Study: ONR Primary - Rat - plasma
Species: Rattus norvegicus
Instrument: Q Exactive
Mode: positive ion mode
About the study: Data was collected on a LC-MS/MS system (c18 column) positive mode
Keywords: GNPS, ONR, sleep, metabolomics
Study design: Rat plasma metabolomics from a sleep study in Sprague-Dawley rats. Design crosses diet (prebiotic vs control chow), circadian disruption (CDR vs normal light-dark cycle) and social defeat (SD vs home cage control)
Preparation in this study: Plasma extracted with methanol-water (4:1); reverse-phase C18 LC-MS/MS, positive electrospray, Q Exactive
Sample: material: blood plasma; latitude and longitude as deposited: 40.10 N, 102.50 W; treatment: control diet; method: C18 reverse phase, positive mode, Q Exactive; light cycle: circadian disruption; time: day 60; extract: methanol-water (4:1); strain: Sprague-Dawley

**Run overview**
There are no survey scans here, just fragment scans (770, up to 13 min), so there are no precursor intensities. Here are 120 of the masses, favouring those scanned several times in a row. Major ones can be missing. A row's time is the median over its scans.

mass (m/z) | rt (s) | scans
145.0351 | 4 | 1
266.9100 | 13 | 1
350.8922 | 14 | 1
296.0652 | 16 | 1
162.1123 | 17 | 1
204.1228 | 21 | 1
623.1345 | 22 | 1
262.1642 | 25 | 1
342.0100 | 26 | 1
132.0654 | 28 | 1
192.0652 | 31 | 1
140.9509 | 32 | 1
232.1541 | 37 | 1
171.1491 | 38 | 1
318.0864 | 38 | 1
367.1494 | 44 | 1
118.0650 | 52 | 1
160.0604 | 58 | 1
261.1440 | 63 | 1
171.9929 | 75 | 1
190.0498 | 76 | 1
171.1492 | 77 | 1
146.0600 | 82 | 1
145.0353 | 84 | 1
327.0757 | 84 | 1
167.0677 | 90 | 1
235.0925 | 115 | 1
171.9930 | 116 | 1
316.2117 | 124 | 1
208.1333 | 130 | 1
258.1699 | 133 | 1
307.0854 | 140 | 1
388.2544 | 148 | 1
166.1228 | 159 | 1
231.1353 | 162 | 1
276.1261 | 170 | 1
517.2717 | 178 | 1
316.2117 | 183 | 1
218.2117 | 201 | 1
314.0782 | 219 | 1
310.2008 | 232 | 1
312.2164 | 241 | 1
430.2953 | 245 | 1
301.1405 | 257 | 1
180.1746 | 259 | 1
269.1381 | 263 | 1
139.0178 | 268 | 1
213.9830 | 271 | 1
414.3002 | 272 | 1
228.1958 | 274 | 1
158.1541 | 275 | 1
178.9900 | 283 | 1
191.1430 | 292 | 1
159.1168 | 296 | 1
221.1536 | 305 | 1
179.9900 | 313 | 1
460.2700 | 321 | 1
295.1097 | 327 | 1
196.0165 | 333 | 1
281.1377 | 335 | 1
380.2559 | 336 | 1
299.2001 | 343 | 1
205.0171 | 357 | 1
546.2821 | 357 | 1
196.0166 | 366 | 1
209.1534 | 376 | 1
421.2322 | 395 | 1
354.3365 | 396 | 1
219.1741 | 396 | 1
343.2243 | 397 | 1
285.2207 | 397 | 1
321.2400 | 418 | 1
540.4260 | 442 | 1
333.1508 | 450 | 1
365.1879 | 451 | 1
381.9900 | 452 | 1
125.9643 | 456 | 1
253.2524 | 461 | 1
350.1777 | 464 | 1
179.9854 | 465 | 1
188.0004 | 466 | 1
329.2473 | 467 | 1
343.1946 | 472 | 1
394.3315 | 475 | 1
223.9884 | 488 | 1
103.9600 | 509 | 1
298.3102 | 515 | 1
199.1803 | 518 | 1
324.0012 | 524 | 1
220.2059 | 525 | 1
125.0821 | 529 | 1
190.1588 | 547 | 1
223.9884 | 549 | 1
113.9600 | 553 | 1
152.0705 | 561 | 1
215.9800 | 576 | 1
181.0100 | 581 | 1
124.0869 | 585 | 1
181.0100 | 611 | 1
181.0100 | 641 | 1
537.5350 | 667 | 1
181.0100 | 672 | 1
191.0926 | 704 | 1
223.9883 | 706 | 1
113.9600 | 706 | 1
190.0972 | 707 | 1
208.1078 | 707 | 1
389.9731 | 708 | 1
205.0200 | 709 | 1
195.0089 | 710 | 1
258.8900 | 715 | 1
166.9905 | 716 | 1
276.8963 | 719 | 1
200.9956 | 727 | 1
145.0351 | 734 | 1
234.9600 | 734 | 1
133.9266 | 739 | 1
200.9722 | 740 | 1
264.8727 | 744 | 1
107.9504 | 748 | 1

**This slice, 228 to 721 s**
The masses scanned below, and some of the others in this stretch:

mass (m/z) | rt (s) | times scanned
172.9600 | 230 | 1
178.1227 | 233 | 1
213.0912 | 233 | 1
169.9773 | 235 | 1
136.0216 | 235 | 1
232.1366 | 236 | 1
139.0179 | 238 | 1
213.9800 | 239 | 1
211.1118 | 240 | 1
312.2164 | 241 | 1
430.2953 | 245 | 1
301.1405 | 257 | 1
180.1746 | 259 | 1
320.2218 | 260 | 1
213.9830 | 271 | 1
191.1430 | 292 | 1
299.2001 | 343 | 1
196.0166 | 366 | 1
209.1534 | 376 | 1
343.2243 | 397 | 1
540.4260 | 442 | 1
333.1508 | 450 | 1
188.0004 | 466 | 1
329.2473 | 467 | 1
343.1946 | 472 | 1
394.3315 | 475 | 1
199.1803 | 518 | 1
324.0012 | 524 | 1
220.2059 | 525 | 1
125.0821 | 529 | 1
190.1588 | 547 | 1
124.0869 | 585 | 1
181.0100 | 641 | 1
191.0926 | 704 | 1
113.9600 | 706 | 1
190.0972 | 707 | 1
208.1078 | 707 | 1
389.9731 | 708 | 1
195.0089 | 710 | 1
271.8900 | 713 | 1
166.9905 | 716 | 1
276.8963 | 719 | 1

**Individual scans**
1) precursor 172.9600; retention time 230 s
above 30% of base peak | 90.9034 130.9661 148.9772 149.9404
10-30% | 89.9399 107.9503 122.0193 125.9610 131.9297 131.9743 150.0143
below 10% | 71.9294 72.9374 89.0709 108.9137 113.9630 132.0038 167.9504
Likely inorganic or metal-containing ion.

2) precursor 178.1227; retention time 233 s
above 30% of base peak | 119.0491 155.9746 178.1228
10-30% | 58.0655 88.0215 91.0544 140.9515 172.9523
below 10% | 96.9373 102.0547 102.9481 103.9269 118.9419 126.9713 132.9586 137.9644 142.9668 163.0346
Composition C11H16NO+; not identified further. This scan alone may not settle the call.

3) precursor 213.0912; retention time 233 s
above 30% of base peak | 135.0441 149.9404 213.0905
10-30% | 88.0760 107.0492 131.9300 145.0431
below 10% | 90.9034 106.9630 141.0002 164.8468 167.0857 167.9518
Composition C14H13O2+; not identified further. Much of the strong signal is not assigned to this ion.

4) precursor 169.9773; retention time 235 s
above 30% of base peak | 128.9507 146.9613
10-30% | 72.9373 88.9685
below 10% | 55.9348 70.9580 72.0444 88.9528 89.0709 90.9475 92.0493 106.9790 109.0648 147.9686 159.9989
Likely inorganic or metal-containing ion.

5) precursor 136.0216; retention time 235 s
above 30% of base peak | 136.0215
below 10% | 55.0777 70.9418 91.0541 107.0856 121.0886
Tentative composition C7H6NS+.

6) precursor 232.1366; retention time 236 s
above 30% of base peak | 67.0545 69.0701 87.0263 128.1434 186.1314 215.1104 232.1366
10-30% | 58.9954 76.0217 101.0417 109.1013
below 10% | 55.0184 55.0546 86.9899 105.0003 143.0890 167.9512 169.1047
[M+H]+ of C11H21NO2S, probably 2-heptyl-1,3-thiazolidine-4-carboxylic acid, CCCCCCCC1NC(C(=O)O)CS1.
Candidates for C11H21NO2S [M+H]+, with the chance of each: 2-heptyl-1,3-thiazolidine-4-carboxylic acid, CCCCCCCC1NC(C(=O)O)CS1 (71%) | 2-heptan-3-yl-1,3-thiazolidine-4-carboxylic acid, CCCCC(CC)C1NC(C(=O)O)CS1 (3%) | something else (26%)
Peaks: 232.1366 = C11H22NO2S+ precursor | 215.1104 = C11H19O2S+ | 186.1314 = C10H20NS+ | 169.1047 = C10H17S+ | 143.0890 = C8H15S+ | 128.1434 = C8H18N+ | 109.1013 = C8H13+ | 105.0003 = C3H5O2S+ | 101.0417 = C5H9S+ | 87.0263 = C4H7S+ | 86.9899 = C3H3OS+ | 76.0217 = C2H6NS+ | 69.0701 = C5H9+ | 67.0545 = C5H7+ | 58.9954 = C2H3S+ | 55.0546 = C4H7+ | 55.0184 = C3H3O+

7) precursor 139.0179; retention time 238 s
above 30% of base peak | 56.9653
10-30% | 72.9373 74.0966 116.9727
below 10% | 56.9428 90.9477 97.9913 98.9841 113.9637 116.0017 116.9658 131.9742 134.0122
Likely inorganic or metal-containing ion.

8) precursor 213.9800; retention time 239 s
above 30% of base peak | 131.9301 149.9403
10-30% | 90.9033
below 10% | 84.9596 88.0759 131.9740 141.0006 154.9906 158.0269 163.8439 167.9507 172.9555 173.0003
Likely inorganic or metal-containing ion.

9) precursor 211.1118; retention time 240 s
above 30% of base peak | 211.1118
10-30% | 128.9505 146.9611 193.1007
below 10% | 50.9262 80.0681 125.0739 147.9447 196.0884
Composition C15H15O+; not identified further. This scan alone may not settle the call.

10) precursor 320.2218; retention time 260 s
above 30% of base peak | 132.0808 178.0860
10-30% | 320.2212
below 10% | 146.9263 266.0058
C19H30NO3+; most likely C19H29NO3 as [M+H]+. No structure assigned.
Peaks: 320.2212 = C19H30NO3+ precursor | 178.0860 = C10H12NO2+ | 132.0808 = C9H10N+

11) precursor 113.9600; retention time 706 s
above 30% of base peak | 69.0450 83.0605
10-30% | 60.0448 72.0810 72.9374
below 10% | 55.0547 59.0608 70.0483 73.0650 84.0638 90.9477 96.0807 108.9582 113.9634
Unassigned.

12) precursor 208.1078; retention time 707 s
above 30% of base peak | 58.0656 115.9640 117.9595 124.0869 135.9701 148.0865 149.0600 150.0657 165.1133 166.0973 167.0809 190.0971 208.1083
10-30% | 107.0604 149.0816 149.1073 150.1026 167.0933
Tentative composition C10H14N3O2+.
Peaks: 208.1083 = C10H14N3O2+ precursor | 190.0971 = C10H12N3O+ | 167.0933 = C9H13NO2+• | 167.0809 = C8H11N2O2+ | 166.0973 = C8H12N3O+ | 150.1026 = C8H12N3+ | 150.0657 = C7H8N3O+ | 149.1073 = C9H13N2+ | 149.0600 = C9H9O2+ | 148.0865 = C8H10N3+ | 124.0869 = C6H10N3+ | 107.0604 = C6H7N2+ | 58.0656 = C3H8N+

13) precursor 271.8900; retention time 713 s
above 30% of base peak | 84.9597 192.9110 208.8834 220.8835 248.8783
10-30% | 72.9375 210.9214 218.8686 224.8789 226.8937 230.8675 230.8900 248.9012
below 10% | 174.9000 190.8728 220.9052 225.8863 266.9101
Likely inorganic or metal-containing ion.

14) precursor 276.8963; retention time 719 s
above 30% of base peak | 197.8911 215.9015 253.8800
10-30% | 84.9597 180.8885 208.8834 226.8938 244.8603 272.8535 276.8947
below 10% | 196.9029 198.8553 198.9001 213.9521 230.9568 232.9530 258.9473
Likely inorganic or metal-containing ion.

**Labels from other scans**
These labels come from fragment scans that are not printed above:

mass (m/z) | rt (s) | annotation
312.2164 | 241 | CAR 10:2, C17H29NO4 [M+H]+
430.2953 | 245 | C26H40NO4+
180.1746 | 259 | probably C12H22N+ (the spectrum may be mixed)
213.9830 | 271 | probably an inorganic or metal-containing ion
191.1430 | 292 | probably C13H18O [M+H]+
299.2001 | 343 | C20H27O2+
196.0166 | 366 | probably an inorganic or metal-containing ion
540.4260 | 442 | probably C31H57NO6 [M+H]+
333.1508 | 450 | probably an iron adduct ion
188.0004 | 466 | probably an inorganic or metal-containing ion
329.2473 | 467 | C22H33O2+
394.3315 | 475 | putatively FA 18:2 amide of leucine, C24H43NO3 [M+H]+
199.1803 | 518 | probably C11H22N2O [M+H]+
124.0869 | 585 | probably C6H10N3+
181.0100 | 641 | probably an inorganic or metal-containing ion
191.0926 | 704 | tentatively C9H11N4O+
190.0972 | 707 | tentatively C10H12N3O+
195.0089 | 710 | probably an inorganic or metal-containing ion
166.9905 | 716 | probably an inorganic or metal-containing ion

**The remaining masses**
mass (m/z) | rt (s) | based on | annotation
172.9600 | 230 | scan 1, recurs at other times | probably an inorganic or metal-containing ion (perhaps background, or a peak's tail)
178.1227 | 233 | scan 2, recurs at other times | probably C11H16NO+ (perhaps background, or a peak's tail)
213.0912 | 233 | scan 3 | probably C14H13O2+ (the spectrum may be mixed)
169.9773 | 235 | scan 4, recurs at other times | probably an inorganic or metal-containing ion (perhaps background, or a peak's tail)
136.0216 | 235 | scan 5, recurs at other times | tentatively C7H6NS+ (perhaps background, or a peak's tail)
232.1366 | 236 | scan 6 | likely 2-heptyl-1,3-thiazolidine-4-carboxylic acid, C11H21NO2S [M+H]+
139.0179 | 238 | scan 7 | probably an inorganic or metal-containing ion
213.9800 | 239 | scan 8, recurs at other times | probably an inorganic or metal-containing ion (perhaps background, or a peak's tail)
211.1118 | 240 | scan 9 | probably C15H15O+
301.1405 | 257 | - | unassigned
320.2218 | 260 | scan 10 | probably C19H29NO3 [M+H]+
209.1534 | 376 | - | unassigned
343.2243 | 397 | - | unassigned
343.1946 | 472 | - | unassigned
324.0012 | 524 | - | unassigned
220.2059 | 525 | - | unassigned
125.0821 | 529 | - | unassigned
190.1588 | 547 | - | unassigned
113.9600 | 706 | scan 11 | unassigned
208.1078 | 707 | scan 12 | tentatively C10H14N3O2+
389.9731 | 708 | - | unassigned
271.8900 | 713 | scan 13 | probably an inorganic or metal-containing ion
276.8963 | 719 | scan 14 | probably an inorganic or metal-containing ion